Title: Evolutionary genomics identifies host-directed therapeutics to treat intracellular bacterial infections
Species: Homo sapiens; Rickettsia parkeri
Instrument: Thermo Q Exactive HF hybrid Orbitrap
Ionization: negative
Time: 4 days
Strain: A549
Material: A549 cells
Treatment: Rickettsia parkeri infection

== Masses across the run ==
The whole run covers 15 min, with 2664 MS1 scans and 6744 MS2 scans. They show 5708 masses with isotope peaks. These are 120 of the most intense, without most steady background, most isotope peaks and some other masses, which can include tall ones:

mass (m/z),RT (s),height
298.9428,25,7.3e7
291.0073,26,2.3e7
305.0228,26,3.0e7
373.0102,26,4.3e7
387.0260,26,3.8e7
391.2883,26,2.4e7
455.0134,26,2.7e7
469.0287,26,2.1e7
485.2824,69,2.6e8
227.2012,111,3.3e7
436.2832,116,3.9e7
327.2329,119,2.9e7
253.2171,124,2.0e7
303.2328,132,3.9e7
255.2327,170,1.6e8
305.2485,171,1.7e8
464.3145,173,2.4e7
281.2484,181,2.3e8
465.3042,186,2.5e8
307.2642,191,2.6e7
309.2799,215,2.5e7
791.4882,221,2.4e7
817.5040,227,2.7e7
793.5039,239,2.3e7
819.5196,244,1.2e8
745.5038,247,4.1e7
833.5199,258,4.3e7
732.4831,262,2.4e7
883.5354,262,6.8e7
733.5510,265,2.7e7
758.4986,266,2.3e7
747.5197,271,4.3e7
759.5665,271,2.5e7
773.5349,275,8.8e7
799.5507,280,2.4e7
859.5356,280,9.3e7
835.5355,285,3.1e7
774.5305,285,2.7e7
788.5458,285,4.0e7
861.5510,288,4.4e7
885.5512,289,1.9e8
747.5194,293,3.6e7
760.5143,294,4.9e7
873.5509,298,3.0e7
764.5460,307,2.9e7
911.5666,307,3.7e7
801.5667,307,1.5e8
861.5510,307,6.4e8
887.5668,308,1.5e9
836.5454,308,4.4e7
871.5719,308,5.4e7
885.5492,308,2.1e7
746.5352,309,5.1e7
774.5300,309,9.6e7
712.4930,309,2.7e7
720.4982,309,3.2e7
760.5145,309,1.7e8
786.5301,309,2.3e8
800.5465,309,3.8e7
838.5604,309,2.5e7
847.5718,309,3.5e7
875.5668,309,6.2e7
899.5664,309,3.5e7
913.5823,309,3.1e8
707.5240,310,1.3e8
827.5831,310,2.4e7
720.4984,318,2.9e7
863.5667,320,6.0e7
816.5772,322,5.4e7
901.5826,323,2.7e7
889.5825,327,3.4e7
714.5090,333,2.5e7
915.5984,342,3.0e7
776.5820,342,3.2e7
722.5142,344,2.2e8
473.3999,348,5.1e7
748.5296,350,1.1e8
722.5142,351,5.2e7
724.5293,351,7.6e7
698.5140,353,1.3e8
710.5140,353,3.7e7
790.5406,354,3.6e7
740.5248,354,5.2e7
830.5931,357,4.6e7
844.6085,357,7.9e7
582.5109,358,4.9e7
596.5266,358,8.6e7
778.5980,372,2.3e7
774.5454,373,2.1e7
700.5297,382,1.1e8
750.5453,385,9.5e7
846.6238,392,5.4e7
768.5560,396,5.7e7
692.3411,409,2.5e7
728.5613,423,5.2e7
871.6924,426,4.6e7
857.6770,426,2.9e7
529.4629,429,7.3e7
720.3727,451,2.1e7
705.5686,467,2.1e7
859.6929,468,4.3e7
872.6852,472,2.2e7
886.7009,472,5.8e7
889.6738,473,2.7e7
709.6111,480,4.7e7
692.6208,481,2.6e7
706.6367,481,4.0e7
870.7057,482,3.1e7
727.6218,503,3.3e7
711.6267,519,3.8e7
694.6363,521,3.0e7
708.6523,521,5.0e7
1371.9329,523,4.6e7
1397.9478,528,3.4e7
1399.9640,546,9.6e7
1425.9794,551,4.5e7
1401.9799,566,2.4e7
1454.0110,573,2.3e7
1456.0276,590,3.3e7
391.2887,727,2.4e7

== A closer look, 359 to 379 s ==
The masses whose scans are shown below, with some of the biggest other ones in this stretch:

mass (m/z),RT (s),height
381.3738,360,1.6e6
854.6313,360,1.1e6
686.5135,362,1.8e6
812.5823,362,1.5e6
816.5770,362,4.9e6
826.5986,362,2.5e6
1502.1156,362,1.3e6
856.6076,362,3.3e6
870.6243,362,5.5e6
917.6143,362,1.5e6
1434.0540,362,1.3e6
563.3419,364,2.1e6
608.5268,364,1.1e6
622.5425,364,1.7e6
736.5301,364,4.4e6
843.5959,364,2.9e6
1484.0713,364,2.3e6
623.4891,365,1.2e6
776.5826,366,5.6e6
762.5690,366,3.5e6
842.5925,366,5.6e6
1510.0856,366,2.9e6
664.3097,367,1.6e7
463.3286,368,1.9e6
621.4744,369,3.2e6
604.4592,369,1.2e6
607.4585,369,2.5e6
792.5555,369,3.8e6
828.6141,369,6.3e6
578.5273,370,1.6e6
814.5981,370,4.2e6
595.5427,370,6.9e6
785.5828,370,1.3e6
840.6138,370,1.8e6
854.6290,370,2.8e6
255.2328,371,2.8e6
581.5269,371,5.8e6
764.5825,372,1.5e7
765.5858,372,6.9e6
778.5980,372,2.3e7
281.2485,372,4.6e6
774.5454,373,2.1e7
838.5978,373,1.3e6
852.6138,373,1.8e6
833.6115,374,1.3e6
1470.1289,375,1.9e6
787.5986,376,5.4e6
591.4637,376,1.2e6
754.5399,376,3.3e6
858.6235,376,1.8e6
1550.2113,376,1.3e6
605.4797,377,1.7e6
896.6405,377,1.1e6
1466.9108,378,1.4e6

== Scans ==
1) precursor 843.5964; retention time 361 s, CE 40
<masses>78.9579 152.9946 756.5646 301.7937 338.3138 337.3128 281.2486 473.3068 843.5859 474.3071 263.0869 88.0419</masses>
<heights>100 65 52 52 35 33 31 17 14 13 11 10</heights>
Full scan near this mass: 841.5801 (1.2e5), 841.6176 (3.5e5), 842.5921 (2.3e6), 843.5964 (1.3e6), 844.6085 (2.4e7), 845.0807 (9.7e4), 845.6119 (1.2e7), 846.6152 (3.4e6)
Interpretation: Ion formula C46H85NO10P-; adduct and structure open. What was isolated is the M+1 isotope of that ion.

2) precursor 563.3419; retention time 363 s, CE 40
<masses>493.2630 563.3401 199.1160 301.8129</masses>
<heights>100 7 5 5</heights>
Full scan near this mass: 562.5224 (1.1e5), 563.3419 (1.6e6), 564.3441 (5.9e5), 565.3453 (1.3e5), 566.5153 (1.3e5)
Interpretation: Formula: undetermined. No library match.

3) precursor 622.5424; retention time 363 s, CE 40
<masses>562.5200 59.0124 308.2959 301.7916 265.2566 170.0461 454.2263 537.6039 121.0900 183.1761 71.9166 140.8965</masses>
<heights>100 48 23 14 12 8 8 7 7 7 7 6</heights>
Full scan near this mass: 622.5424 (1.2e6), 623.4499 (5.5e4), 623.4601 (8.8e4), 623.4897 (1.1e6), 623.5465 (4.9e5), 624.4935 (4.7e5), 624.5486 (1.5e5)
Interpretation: Tentative composition C38H72NO5-. This scan alone may not settle the call. Estimated probability 0.87.
Annotated peaks:
562.5200: C36H68NO3- loss of C2H4O2
308.2959: C20H38NO-
183.1761: C12H23O-
170.0461: C7H8NO4-

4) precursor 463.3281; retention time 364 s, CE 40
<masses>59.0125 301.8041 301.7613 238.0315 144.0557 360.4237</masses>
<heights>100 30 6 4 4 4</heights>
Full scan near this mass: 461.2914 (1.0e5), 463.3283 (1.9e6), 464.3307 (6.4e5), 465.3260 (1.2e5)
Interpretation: Tentative composition C24H47O8-. This scan alone may not settle the call.

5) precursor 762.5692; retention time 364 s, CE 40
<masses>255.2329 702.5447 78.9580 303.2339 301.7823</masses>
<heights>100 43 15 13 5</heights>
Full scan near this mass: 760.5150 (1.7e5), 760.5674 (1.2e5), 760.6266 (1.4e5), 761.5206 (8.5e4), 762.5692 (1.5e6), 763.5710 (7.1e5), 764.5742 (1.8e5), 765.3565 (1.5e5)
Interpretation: Likely formula C40H80NO7P ([M+HCOO]-, ion C41H81NO9P-). Estimated probability 0.72.
Annotated peaks:
702.5447: C39H77NO7P- loss of C2H4O2
255.2329: C16H31O2-
78.9580: O3P-

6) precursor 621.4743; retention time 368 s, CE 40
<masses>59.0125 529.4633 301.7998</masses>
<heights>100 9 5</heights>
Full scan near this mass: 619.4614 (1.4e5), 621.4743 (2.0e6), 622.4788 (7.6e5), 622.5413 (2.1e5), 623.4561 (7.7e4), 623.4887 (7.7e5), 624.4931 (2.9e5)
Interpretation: Likely formula C37H66O7 ([M-H]-, ion C37H65O7-).

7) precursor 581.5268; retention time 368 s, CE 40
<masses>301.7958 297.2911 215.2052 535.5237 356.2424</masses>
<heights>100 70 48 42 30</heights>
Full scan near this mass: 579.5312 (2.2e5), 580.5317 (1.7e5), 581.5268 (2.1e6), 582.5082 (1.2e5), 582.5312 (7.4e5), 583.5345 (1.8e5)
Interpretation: Tentative composition C35H69N2O4-. Some main peaks are unassigned, so the spectrum may be mixed.

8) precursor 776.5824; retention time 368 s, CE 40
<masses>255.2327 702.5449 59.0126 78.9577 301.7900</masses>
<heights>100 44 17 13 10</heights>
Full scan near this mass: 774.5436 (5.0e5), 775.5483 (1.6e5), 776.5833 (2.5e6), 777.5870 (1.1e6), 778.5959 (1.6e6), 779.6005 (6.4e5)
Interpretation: Elutes with scan 5, and the two masses fit one molecule, C40H80NO7P, as [M+HCOO]- there and [M+CH3COO]- here. That would make the ion C42H83NO9P-.
Annotated peaks:
702.5449: C39H77NO7P- loss of C3H6O2
255.2327: C16H31O2-

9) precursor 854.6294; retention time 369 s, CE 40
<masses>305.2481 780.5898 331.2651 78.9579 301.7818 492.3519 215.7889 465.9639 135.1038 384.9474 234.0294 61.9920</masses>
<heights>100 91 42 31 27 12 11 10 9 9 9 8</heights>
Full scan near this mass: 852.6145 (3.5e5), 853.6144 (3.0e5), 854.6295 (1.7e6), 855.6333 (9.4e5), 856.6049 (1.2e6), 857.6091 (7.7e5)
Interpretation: Likely formula C46H86NO7P ([M+CH3COO]-, ion C48H89NO9P-). Estimated probability 0.90.
Annotated peaks:
780.5898: C45H83NO7P- loss of C3H6O2
305.2481: C20H33O2-

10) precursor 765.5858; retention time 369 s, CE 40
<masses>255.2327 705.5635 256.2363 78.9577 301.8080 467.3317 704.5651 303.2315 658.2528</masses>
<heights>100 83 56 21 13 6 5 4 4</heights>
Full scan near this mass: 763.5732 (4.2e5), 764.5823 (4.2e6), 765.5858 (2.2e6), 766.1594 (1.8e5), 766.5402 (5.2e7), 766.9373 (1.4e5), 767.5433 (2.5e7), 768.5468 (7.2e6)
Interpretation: Ion formula C41H83NO9P-; adduct and structure open. What was isolated is the M+1 isotope of that ion.

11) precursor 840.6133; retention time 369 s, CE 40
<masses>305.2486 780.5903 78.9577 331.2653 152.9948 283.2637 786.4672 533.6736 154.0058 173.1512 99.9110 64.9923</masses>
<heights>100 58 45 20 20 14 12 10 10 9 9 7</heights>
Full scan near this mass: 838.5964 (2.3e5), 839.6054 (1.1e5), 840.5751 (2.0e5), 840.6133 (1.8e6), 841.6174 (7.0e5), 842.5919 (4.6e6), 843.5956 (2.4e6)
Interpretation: Comes out with scan 9, and the two masses fit one molecule, C46H86NO7P, as [M+CH3COO]- there and [M+HCOO]- here. So this ion is probably C47H87NO9P-.
Annotated peaks:
780.5903: C45H83NO7P- loss of C2H4O2
305.2486: C20H33O2-
283.2637: C18H35O2-
152.9948: C3H6O5P-

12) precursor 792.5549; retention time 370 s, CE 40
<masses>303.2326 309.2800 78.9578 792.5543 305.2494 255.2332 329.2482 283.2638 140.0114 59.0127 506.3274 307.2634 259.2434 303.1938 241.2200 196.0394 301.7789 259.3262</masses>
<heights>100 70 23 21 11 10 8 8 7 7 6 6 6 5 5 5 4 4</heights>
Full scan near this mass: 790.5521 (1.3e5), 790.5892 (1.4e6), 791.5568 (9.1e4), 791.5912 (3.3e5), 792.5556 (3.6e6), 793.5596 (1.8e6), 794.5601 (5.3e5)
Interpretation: The fragments point to phosphatidylethanolamine: PE 20:1_20:4, C45H80NO8P, [M-H]-. Double-bond positions are not determined.
Annotated peaks:
792.5543: C45H79NO8P- (precursor)
329.2482: C22H33O2-
309.2800: C20H37O2-
307.2634: C20H35O2-
303.2326: C20H31O2-
283.2638: C18H35O2-
259.2434: C19H31-
255.2332: C16H31O2-
140.0114: C2H7NO4P-

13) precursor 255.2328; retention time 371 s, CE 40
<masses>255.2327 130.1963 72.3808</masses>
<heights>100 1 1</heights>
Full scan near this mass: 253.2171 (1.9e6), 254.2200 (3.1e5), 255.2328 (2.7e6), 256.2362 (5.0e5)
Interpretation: Tentative composition C16H31O2-. This scan alone may not settle the call.

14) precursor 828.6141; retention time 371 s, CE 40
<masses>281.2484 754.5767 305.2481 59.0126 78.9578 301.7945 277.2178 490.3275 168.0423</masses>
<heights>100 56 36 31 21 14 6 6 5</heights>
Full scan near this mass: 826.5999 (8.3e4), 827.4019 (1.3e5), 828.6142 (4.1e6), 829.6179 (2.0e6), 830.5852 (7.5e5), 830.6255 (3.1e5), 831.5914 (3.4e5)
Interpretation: Likely formula C44H84NO7P ([M+CH3COO]-, ion C46H87NO9P-). Estimated probability 0.93.
Annotated peaks:
754.5767: C43H81NO7P- loss of C3H6O2
305.2481: C20H33O2-
281.2484: C18H33O2-
277.2178: C18H29O2-
168.0423: C4H11NO4P-

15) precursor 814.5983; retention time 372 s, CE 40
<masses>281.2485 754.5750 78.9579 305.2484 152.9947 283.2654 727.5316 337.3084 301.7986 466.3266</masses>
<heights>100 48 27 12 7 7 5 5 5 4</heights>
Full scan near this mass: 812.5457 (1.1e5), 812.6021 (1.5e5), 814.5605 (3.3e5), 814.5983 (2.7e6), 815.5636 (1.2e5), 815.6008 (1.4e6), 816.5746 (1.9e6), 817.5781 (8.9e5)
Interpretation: Comes out with scan 14, and the two masses fit one molecule, C44H84NO7P, as [M+CH3COO]- there and [M+HCOO]- here. So this ion is probably C45H85NO9P-.
Annotated peaks:
754.5750: C43H81NO7P- loss of C2H4O2
305.2484: C20H33O2-
281.2485: C18H33O2-
152.9947: C3H6O5P-

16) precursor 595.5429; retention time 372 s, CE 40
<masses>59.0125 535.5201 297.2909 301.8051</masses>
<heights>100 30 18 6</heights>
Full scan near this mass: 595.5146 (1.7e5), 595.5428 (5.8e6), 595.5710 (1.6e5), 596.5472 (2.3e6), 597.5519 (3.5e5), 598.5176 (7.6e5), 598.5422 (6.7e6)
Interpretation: Tentative composition C36H71N2O4-.

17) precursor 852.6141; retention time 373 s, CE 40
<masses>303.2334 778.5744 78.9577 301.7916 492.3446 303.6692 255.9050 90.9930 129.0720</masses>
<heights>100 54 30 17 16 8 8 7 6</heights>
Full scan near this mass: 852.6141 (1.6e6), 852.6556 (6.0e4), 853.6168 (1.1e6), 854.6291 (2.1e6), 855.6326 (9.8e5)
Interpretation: Likely formula C46H84NO7P ([M+CH3COO]-, ion C48H87NO9P-). Estimated probability 0.92.
Annotated peaks:
778.5744: C45H81NO7P- loss of C3H6O2
492.3446: C25H51NO6P-
303.2334: C20H31O2-

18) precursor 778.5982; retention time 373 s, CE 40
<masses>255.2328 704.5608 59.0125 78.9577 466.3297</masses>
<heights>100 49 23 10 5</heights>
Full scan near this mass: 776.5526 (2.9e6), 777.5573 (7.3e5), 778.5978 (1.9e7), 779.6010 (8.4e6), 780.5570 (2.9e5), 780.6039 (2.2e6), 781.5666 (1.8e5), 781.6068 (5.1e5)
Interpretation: Likely formula C40H82NO7P ([M+CH3COO]-, ion C42H85NO9P-). Estimated probability 0.93.
Annotated peaks:
704.5608: C39H79NO7P- loss of C3H6O2
466.3297: C23H49NO6P-
255.2328: C16H31O2-

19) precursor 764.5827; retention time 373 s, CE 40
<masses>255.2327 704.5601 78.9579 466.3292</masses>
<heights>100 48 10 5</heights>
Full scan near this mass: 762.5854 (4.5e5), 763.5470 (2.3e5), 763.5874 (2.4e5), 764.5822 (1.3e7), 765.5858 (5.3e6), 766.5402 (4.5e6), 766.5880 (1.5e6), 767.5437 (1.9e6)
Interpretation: Comes out with scan 18, and together they fit one molecule, C40H82NO7P, as [M+CH3COO]- there and [M+HCOO]- here. So this ion is probably C41H83NO9P-.
Annotated peaks:
704.5601: C39H79NO7P- loss of C2H4O2
466.3292: C23H49NO6P-
255.2327: C16H31O2-

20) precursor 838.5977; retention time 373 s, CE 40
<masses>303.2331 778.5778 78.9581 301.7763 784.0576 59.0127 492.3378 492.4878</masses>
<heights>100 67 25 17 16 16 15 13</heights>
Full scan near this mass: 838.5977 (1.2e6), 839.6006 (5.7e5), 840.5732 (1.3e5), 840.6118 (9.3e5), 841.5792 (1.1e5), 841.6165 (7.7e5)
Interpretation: Appears at about the same time as scan 17, and together they fit one molecule, C46H84NO7P, as [M+CH3COO]- there and [M+HCOO]- here. Probably PC O-38:5, C46H84NO7P, as [M+HCOO]-. Estimated probability 0.79.
Annotated peaks:
492.3378: C29H49O4P-•
303.2331: C20H31O2-
78.9581: O3P-

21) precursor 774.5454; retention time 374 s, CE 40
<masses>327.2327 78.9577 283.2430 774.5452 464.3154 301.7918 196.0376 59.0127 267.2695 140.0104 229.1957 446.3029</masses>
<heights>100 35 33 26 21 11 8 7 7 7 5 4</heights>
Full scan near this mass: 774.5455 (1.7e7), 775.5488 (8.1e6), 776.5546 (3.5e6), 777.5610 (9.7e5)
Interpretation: A weak lead: PE O-40:7, C45H78NO7P, [M-H]-. Estimated probability 0.58.
Annotated peaks:
774.5452: C45H77NO7P- (precursor)
446.3029: C23H45NO5P-
327.2327: C22H31O2-
283.2430: C21H31-
267.2695: C18H35O-
229.1957: C17H25-
196.0376: C5H11NO5P-

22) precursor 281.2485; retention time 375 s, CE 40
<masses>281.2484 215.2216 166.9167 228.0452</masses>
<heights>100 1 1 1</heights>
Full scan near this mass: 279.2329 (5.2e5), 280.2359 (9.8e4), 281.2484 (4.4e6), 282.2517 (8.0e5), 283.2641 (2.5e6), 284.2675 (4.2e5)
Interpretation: Tentative composition C18H33O2-. This scan alone may not settle the call.

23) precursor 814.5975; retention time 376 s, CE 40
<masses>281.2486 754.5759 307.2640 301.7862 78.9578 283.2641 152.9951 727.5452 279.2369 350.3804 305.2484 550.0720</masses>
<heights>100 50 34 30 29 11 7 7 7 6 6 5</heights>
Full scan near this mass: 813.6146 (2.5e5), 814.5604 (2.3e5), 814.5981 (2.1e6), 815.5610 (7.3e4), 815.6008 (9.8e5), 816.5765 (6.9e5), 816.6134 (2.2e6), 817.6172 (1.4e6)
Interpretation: Appears at about the same time as scan 14, and the two masses fit one molecule, C44H84NO7P, as [M+CH3COO]- there and [M+HCOO]- here. The ion is then C45H85NO9P-.
Annotated peaks:
754.5759: C43H81NO7P- loss of C2H4O2
307.2640: C20H35O2-
305.2484: C20H33O2-
283.2641: C18H35O2-
281.2486: C18H33O2-
152.9951: C3H6O5P-

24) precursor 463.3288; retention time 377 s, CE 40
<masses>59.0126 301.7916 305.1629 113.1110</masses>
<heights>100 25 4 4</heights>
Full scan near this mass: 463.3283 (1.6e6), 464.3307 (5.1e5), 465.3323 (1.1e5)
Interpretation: Tentative composition C24H47O8-. This scan alone may not settle the call.

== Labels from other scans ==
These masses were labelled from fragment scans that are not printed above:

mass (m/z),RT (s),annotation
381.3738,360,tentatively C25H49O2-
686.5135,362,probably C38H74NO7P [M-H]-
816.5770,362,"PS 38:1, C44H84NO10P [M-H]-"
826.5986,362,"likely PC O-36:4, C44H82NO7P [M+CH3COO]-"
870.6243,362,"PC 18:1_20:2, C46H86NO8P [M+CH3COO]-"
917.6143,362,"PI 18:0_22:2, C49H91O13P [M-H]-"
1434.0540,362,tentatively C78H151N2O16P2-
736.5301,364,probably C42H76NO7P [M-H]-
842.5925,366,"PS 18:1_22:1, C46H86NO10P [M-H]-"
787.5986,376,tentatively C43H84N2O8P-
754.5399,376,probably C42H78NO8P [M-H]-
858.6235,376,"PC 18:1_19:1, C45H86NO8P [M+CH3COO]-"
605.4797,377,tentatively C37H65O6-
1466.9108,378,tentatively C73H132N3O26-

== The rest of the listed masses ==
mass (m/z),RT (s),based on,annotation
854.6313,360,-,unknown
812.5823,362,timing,probably [M+HCOO]- of the molecule that gives 826.5986 (likely PC O-36:4)
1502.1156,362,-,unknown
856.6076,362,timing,probably [M+HCOO]- of the molecule that gives 870.6243 (PC 18:1_20:2)
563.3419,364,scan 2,unknown
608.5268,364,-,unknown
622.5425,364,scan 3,tentatively C38H72NO5-
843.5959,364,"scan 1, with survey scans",probably an isotope peak of 842.5925
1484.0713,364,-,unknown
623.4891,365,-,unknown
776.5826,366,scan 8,probably C40H80NO7P [M+CH3COO]-
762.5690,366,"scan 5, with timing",probably [M+HCOO]- of the molecule that gives 776.5826 (C40H80NO7P)
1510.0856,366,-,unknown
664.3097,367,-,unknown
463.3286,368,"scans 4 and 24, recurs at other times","tentatively C24H47O8- (perhaps background, or a peak's tail)"
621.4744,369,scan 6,probably C37H66O7 [M-H]-
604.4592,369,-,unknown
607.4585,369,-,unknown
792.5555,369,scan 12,"PE 20:1_20:4, C45H80NO8P [M-H]-"
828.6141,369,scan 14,probably C44H84NO7P [M+CH3COO]-
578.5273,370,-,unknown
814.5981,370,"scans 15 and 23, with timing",probably [M+HCOO]- of the molecule that gives 828.6141 (C44H84NO7P)
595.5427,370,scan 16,tentatively C36H71N2O4-
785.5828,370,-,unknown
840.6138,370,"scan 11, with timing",probably [M+HCOO]- of the molecule that gives 854.6290 (C46H86NO7P)
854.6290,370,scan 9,probably C46H86NO7P [M+CH3COO]-
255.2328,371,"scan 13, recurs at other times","tentatively C16H31O2- (perhaps background, or a peak's tail)"
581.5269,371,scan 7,tentatively C35H69N2O4- (the spectrum may be mixed)
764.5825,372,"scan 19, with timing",probably [M+HCOO]- of the molecule that gives 778.5980 (C40H82NO7P)
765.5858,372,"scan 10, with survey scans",probably an isotope peak of 764.5825
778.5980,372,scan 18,probably C40H82NO7P [M+CH3COO]-
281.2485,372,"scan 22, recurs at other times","tentatively C18H33O2- (perhaps background, or a peak's tail)"
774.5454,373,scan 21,"tentatively PE O-40:7, C45H78NO7P [M-H]-"
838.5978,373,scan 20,"likely PC O-38:5, C46H84NO7P [M+HCOO]-"
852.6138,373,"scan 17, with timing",probably [M+CH3COO]- of the molecule that gives 838.5978 (likely PC O-38:5)
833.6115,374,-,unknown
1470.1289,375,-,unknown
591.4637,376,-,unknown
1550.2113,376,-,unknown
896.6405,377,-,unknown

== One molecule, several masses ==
- At 362 s, 2 masses probably come from one molecule, likely PC O-36:4 (C44H82NO7P): 826.5986 [M+CH3COO]- and 812.5823 [M+HCOO]-.
- At 362 s, 2 masses probably come from one molecule, PC 18:1_20:2 (C46H86NO8P): 870.6243 [M+CH3COO]- and 856.6076 [M+HCOO]-.
- At 366 s, 2 masses probably come from one molecule, C40H80NO7P: 776.5826 [M+CH3COO]- and 762.5690 [M+HCOO]-.
- At 369 s, 2 masses probably come from one molecule, C44H84NO7P: 828.6141 [M+CH3COO]- and 814.5981 [M+HCOO]-.
- At 370 s, 2 masses probably come from one molecule, C46H86NO7P: 854.6290 [M+CH3COO]- and 840.6138 [M+HCOO]-.
- At 372 s, 2 masses probably come from one molecule, C40H82NO7P: 778.5980 [M+CH3COO]- and 764.5825 [M+HCOO]-.
- At 373 s, 2 masses probably come from one molecule, likely PC O-38:5 (C46H84NO7P): 838.5978 [M+HCOO]- and 852.6138 [M+CH3COO]-.